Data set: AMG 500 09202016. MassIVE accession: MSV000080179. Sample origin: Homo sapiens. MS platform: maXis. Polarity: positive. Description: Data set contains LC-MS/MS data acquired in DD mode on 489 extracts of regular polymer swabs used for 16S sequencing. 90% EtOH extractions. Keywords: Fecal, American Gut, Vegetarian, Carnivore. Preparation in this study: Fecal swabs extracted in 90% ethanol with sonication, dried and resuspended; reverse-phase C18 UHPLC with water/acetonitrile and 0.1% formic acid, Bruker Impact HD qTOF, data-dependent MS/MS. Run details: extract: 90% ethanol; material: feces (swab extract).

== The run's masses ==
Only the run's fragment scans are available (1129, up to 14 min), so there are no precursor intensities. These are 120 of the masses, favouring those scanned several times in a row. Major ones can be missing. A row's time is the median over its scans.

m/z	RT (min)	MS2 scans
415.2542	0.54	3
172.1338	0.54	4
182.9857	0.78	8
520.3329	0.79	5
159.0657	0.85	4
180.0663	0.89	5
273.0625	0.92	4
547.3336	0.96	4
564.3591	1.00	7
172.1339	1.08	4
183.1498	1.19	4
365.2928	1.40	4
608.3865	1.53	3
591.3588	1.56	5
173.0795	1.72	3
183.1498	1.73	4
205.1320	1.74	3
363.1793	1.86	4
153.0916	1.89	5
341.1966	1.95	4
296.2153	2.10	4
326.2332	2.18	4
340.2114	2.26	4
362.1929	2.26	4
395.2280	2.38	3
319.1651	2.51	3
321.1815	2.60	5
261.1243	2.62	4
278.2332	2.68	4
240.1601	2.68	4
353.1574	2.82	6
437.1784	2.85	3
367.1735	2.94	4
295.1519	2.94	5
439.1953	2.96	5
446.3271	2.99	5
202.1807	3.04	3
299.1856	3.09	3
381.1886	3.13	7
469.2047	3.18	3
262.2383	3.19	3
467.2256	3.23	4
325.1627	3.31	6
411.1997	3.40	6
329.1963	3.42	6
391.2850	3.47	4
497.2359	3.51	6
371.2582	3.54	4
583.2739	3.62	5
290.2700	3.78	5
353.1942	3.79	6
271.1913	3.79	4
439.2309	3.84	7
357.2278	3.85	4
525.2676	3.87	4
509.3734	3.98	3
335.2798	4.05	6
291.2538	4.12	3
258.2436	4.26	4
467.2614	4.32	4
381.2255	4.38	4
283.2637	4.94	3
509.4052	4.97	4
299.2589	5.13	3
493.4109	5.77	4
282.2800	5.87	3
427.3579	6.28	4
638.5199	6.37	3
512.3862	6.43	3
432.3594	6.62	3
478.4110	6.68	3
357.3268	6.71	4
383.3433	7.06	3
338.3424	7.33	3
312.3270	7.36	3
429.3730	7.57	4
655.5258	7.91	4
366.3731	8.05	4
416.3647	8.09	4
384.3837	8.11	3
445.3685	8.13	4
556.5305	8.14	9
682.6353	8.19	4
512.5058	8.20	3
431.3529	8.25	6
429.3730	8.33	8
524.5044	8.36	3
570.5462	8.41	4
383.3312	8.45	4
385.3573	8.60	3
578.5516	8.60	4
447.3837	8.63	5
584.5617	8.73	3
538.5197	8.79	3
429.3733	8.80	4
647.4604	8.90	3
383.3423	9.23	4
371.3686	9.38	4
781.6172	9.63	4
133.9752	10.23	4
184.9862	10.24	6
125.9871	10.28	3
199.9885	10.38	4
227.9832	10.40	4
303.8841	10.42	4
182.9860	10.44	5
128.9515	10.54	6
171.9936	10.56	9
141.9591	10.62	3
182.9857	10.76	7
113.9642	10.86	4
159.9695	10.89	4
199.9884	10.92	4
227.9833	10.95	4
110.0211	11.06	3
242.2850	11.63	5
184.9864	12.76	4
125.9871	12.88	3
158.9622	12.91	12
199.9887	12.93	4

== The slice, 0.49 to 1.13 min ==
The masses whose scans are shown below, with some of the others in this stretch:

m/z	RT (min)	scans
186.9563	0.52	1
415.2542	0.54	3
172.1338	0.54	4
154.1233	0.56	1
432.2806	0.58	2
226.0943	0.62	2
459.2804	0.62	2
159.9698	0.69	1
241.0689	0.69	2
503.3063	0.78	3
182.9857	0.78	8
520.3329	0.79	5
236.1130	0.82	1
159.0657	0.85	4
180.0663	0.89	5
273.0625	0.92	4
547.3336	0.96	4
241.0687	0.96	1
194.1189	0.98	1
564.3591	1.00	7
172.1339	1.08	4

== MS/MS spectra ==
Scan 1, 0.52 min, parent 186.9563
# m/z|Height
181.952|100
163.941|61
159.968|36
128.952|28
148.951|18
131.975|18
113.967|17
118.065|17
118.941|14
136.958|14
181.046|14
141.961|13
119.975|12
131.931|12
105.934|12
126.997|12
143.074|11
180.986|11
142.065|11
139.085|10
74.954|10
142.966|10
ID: Likely inorganic or metal-containing ion.

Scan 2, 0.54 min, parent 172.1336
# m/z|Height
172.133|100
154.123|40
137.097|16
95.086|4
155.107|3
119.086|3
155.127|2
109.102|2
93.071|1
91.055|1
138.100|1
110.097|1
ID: [M+H]+ of gabapentin (C9H17NO2); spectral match. NCC1(CC(=O)O)CCCCC1. Belongs to Organic acids and derivatives / Carboxylic acids and derivatives.
Peaks:
  m/z 91.055 C7H7+
  m/z 93.071 C7H9+
  m/z 95.086 C7H11+ (loss of C2H7NO2)
  m/z 109.102 C8H13+ (loss of CH5NO2)
  m/z 119.086 C9H11+ (loss of 2 H2O + NH3)
  m/z 137.097 C9H13O+ (loss of H2O + NH3)
  m/z 154.123 C9H16NO+ (loss of H2O)
  m/z 155.107 C9H15O2+ (loss of NH3)
  m/z 172.133 C9H18NO2+ (precursor)

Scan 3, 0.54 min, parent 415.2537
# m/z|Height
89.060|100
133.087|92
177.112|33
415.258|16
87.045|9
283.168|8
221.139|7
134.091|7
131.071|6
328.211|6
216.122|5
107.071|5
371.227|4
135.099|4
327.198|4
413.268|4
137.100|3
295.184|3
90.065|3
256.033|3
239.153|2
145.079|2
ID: [M+H]+ of C18H38O10, probably Nonaethylene glycol, OCCOCCOCCOCCOCCOCCOCCOCCOCCO. Likely class: Organooxygen compounds. A better scan would help confirm this.
Peaks:
  m/z 87.045 C4H7O2+
  m/z 89.060 C4H9O2+
  m/z 107.071 C4H11O3+
  m/z 131.071 C6H11O3+
  m/z 133.087 C6H13O3+
  m/z 177.112 C8H17O4+
  m/z 221.139 C10H21O5+ (loss of C8H18O5)
  m/z 415.258 C18H39O10+ (precursor)
Candidates for C18H38O10 [M+H]+, with the chance of each:
  Nonaethylene glycol, OCCOCCOCCOCCOCCOCCOCCOCCOCCO, p=0.90
  something else, p=0.10

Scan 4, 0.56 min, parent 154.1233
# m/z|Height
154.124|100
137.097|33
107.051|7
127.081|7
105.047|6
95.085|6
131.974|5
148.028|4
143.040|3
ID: Ion formula C9H16NO+; adduct and structure open.
Peaks:
  m/z 95.085 C7H11+ (loss of C2H5NO)
  m/z 137.097 C9H13O+ (loss of NH3)
  m/z 154.124 C9H16NO+ (precursor)

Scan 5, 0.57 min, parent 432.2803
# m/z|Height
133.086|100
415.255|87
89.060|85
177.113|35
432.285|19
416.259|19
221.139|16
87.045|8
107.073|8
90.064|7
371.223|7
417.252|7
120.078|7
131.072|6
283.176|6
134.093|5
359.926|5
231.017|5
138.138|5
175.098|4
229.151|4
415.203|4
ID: Comes out with scan 3, and together they fit one molecule, C18H38O10, as [M+H]+ there and [M+NH4]+ here. [M+NH4]+ of C18H38O10, probably Nonaethylene glycol, OCCOCCOCCOCCOCCOCCOCCOCCOCCO. Likely class: Organooxygen compounds.
Peaks:
  m/z 87.045 C4H7O2+
  m/z 89.060 C4H9O2+
  m/z 133.086 C6H13O3+
  m/z 177.113 C8H17O4+
  m/z 221.139 C10H21O5+
  m/z 283.176 C12H27O7+ (loss of C6H15NO3)
  m/z 415.255 C18H39O10+ (loss of NH3)
  m/z 432.285 C18H42NO10+ (precursor)
Candidates for C18H38O10 [M+NH4]+, with the chance of each:
  Nonaethylene glycol, OCCOCCOCCOCCOCCOCCOCCOCCOCCO, p=0.84
  something else, p=0.16

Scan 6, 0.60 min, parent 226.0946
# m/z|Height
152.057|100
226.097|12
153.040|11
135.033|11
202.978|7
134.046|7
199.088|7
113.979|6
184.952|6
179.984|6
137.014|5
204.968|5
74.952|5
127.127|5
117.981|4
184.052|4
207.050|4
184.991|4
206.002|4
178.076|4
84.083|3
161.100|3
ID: Tentatively Acyclovir, Nc1nc(O)c2ncn(COCCO)c2n1 (C8H11N5O3, [M+H]+). Likely class: Imidazopyrimidines.
Peaks:
  m/z 134.046 C5H4N5+ (loss of C3H8O3)
  m/z 152.057 C5H6N5O+ (loss of C3H6O2)
  m/z 226.097 C8H12N5O3+ (precursor)
Candidates for C8H11N5O3 [M+H]+, with the chance of each:
  Acyclovir, Nc1nc(O)c2ncn(COCCO)c2n1, p=0.58
  2-amino-7-(2-hydroxyethoxymethyl)-1H-purin-6-one, Nc1nc2ncn(COCCO)c2c(=O)[nH]1, p=0.08
  2-amino-9-(1-hydroxyethoxymethyl)-1H-purin-6-one, CC(O)OCn1cnc2c(=O)[nH]c(N)nc21, p=0.04
  something else, p=0.30

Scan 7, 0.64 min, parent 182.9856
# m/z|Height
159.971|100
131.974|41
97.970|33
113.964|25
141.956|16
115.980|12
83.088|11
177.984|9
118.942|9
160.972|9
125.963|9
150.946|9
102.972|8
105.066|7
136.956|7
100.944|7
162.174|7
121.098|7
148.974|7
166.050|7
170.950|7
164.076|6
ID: Likely inorganic or metal-containing ion.

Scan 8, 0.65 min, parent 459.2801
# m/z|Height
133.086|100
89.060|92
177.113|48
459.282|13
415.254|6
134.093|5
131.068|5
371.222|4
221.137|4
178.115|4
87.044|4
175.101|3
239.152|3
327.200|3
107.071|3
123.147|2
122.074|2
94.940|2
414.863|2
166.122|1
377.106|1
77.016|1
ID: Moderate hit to decaethylene glycol, OCCOCCOCCOCCOCCOCCOCCOCCOCCOCCO; C20H42O11 as [M+H]+. The formula is firmer than the structure. (Organic oxygen compounds > Organooxygen compounds).
Peaks:
  m/z 87.044 C4H7O2+
  m/z 89.060 C4H9O2+
  m/z 107.071 C4H11O3+
  m/z 133.086 C6H13O3+
  m/z 177.113 C8H17O4+
  m/z 415.254 C18H39O10+ (loss of C2H4O)
  m/z 459.282 C20H43O11+ (precursor)

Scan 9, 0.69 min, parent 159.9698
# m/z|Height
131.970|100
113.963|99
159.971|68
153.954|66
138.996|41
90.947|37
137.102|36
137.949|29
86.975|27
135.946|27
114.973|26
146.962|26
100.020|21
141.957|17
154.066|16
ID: Likely inorganic or metal-containing ion.

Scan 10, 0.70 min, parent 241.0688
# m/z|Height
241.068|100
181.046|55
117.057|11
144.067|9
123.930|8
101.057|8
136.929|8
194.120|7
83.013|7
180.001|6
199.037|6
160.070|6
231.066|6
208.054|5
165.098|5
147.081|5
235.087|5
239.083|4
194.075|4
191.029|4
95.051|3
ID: Fragments with one fitting formula: 83.013 C4H3O2+. Formula: undetermined. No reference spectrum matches.

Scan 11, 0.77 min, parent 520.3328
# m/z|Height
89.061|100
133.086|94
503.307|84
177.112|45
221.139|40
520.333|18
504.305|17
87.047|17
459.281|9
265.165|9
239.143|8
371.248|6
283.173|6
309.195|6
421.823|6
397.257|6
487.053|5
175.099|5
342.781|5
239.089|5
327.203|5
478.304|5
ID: C22H46O12, seen as [M+NH4]+; assigned to undecaethylene glycol, OCCOCCOCCOCCOCCOCCOCCOCCOCCOCCOCCO. Likely class: Organooxygen compounds.
Peaks:
  m/z 89.061 C4H9O2+
  m/z 133.086 C6H13O3+
  m/z 221.139 C10H21O5+
  m/z 265.165 C12H25O6+
  m/z 327.203 C14H31O8+ (loss of C8H19NO4)
  m/z 459.281 C20H43O11+ (loss of C2H7NO)
  m/z 503.307 C22H47O12+ (loss of NH3)
  m/z 504.305 C21H46NO12+ (loss of CH4)
  m/z 520.333 C22H50NO12+ (precursor)
Candidates for C22H46O12 [M+NH4]+, with the chance of each:
  undecaethylene glycol, OCCOCCOCCOCCOCCOCCOCCOCCOCCOCCOCCO, p=0.90
  something else, p=0.10

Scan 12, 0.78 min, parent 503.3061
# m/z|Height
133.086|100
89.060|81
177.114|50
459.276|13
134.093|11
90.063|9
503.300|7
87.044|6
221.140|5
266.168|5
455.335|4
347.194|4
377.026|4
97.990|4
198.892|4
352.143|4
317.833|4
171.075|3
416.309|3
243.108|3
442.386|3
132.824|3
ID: Comes out with scan 11, and together they fit one molecule, C22H46O12, as [M+NH4]+ there and [M+H]+ here. C22H46O12, seen as [M+H]+; assigned to undecaethylene glycol, OCCOCCOCCOCCOCCOCCOCCOCCOCCOCCOCCO. Likely class: Organooxygen compounds.
Peaks:
  m/z 87.044 C4H7O2+
  m/z 89.060 C4H9O2+
  m/z 133.086 C6H13O3+
  m/z 177.114 C8H17O4+
  m/z 221.140 C10H21O5+
Candidates for C22H46O12 [M+H]+, with the chance of each:
  undecaethylene glycol, OCCOCCOCCOCCOCCOCCOCCOCCOCCOCCOCCO, p=0.93
  something else, p=0.07

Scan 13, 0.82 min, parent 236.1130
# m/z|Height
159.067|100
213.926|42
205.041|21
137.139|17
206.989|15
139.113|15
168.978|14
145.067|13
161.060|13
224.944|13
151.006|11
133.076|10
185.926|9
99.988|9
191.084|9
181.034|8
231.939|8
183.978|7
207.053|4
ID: Ion formula C9H18NO6+; adduct and structure open. Another ion of the same compound would help confirm this. Much of the strong signal is not assigned to this ion.

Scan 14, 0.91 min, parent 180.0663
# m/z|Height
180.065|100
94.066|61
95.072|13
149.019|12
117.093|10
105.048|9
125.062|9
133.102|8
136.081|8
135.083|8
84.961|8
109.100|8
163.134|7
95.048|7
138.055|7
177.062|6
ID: [M+H]+ of C9H9NO3; a weak lead is 4-Acetamidobenzoic acid, CC(=O)Nc1ccc(C(=O)O)cc1 or something close to it.

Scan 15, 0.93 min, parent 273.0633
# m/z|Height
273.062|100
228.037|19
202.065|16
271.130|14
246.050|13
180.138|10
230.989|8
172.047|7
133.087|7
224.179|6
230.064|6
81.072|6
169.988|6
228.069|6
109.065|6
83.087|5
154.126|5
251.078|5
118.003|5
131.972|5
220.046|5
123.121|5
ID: Fragments with one fitting formula: 133.087 C6H13O3+, 83.087 C6H11+. Formula: undetermined. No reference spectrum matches.

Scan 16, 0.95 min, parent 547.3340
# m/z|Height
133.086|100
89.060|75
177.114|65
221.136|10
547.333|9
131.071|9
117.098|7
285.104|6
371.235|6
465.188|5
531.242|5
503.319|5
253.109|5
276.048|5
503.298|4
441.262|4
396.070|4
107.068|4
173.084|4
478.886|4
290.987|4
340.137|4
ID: [M+H]+ of C24H50O13, probably dodecaethylene glycol, OCCOCCOCCOCCOCCOCCOCCOCCOCCOCCOCCOCCO. Likely class: Organooxygen compounds.
Peaks:
  m/z 89.060 C4H9O2+
  m/z 131.071 C6H11O3+
  m/z 133.086 C6H13O3+
  m/z 177.114 C8H17O4+
  m/z 253.109 C13H17O5+
  m/z 547.333 C24H51O13+ (precursor)
Candidates for C24H50O13 [M+H]+, with the chance of each:
  dodecaethylene glycol, OCCOCCOCCOCCOCCOCCOCCOCCOCCOCCOCCOCCO, p=0.83
  OCCOCCOCCOCCOCCOCCCCOCCOCCOCCOCCOCCOO, p=0.05
  something else, p=0.12

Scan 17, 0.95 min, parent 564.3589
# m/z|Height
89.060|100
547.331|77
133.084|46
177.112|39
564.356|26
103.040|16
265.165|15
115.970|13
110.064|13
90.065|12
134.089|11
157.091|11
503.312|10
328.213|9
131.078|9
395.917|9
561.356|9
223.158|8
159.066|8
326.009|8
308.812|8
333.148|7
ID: Appears at about the same time as scan 16, and together they fit one molecule, C24H50O13, as [M+H]+ there and [M+NH4]+ here. [M+NH4]+ of C24H50O13, probably dodecaethylene glycol, OCCOCCOCCOCCOCCOCCOCCOCCOCCOCCOCCOCCO.

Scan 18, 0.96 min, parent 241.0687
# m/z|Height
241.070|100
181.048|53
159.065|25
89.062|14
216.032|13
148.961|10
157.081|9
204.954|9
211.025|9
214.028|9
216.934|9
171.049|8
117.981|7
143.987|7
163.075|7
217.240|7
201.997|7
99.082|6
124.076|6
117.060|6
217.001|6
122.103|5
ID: [M+Na]+ of C9H14O6; a weak lead is triacetin, CC(=O)OCC(COC(C)=O)OC(C)=O or something close to it.

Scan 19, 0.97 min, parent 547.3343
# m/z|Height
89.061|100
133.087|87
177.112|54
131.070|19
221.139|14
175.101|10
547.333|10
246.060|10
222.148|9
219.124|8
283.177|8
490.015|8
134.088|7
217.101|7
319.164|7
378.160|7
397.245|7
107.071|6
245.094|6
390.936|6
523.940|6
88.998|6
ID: [M+H]+ of C24H50O13, probably dodecaethylene glycol, OCCOCCOCCOCCOCCOCCOCCOCCOCCOCCOCCOCCO. Likely class: Organooxygen compounds.
Peaks:
  m/z 89.061 C4H9O2+
  m/z 107.071 C4H11O3+
  m/z 131.070 C6H11O3+
  m/z 133.087 C6H13O3+
  m/z 217.101 C17H13+
  m/z 219.124 C10H19O5+
  m/z 221.139 C10H21O5+
  m/z 283.177 C12H27O7+
  m/z 397.245 C18H37O9+ (loss of C6H14O4)
  m/z 547.333 C24H51O13+ (precursor)
Candidates for C24H50O13 [M+H]+, with the chance of each:
  dodecaethylene glycol, OCCOCCOCCOCCOCCOCCOCCOCCOCCOCCOCCOCCO, p=0.83
  OCCOCCOCCOCCOCCOCCCCOCCOCCOCCOCCOCCOO, p=0.04
  something else, p=0.13

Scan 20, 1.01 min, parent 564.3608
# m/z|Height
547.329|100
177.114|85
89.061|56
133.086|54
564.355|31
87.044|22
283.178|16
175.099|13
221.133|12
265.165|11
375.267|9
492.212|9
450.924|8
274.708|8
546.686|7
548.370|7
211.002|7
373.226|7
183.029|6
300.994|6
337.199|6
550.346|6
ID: Elutes with scan 16, and the two masses fit one molecule, C24H50O13, as [M+H]+ there and [M+NH4]+ here. That would make the ion C24H54NO13+.
Peaks:
  m/z 87.044 C4H7O2+
  m/z 89.061 C4H9O2+
  m/z 133.086 C6H13O3+
  m/z 175.099 C11H13NO+•
  m/z 177.114 C8H17O4+
  m/z 183.029 C8H7O5+
  m/z 221.133 C17H17+
  m/z 265.165 C12H25O6+
  m/z 283.178 C15H25NO4+•

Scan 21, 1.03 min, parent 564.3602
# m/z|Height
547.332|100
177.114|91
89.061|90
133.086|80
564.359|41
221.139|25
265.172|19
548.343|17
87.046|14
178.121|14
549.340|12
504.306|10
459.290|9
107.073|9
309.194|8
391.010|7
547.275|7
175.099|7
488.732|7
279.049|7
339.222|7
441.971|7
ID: Comes out with scan 16, and the two masses fit one molecule, C24H50O13, as [M+H]+ there and [M+NH4]+ here. The ion is then C24H54NO13+.

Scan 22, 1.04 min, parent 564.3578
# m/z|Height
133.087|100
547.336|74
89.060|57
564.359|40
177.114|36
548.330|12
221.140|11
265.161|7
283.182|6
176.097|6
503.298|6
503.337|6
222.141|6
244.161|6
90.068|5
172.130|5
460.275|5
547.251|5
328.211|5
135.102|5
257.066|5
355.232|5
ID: Elutes with scan 16, and together they fit one molecule, C24H50O13, as [M+H]+ there and [M+NH4]+ here. Tentative: dodecaethylene glycol (C24H50O13, [M+NH4]+), OCCOCCOCCOCCOCCOCCOCCOCCOCCOCCOCCOCCO, or a close isomer. (Organooxygen compounds).
Peaks:
  m/z 89.060 C4H9O2+
  m/z 133.087 C6H13O3+
  m/z 177.114 C8H17O4+
  m/z 221.140 C10H21O5+
  m/z 265.161 C19H21O+
  m/z 547.336 C24H51O13+ (loss of NH3)
  m/z 564.359 C24H54NO13+ (precursor)

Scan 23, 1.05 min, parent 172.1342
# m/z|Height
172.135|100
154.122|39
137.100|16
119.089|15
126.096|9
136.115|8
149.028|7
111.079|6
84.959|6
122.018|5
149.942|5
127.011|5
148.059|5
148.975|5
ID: Tentative composition C9H18NO2+.

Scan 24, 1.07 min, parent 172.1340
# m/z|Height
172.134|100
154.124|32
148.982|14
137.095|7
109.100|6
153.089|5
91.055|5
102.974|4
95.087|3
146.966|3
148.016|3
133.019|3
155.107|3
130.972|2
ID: Ion formula C9H18NO2+; adduct and structure open. A better scan would help confirm this.

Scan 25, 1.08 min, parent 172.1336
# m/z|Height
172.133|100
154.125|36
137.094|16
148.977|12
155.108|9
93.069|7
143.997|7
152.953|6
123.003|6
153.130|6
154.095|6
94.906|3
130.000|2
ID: Ion formula C9H18NO2+; adduct and structure open.

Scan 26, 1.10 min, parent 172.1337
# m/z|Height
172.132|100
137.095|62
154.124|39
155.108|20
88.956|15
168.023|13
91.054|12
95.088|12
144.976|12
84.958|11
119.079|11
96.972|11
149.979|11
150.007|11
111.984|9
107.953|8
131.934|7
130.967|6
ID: Losses from the precursor: NH3 to 155.108, H2O to 154.124. Fragments with one fitting formula: 155.108 C9H15O2+, 154.124 C9H16NO+. Formula: undetermined. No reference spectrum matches.

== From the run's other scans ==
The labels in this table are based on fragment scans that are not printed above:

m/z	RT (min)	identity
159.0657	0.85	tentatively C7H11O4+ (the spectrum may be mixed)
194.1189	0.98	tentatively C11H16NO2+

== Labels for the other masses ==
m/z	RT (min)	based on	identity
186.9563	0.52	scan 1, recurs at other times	probably an inorganic or metal-containing ion (perhaps background, or a peak's tail)
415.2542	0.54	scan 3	likely Nonaethylene glycol, C18H38O10 [M+H]+, usually a lab contaminant
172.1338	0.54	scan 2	putatively gabapentin, C9H17NO2 [M+H]+
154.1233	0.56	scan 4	C9H16NO+
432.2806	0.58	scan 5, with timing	probably [M+NH4]+ of the molecule that gives 415.2542 (likely Nonaethylene glycol), usually a lab contaminant
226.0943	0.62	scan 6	tentatively Acyclovir, C8H11N5O3 [M+H]+
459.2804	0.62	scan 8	tentatively decaethylene glycol or an isomer, C20H42O11 [M+H]+, usually a lab contaminant
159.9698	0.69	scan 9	probably an inorganic or metal-containing ion
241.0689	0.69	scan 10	not assigned
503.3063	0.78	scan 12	undecaethylene glycol, C22H46O12 [M+H]+, usually a lab contaminant
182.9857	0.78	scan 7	probably an inorganic or metal-containing ion
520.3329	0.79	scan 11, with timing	probably [M+NH4]+ of the molecule that gives 503.3063 (undecaethylene glycol), usually a lab contaminant
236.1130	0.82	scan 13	probably C9H18NO6+ (the spectrum may be mixed)
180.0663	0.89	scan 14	tentatively 4-Acetamidobenzoic acid or an isomer, C9H9NO3 [M+H]+
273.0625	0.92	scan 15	not assigned
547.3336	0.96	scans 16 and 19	likely dodecaethylene glycol, C24H50O13 [M+H]+, usually a lab contaminant
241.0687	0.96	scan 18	tentatively triacetin or an isomer, C9H14O6 [M+Na]+
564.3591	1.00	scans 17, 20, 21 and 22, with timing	probably [M+NH4]+ of the molecule that gives 547.3336 (likely dodecaethylene glycol), usually a lab contaminant
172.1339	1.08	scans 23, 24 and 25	tentatively C9H18NO2+

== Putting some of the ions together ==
- At 0.54 min, 2 masses probably come from one molecule, likely Nonaethylene glycol (C18H38O10), usually a lab contaminant: 415.2542 [M+H]+ and 432.2806 [M+NH4]+.
- At 0.78 min, 2 masses probably come from one molecule, undecaethylene glycol (C22H46O12), usually a lab contaminant: 503.3063 [M+H]+ and 520.3329 [M+NH4]+.
- At 0.96 min, 2 masses probably come from one molecule, likely dodecaethylene glycol (C24H50O13), usually a lab contaminant: 547.3336 [M+H]+ and 564.3591 [M+NH4]+.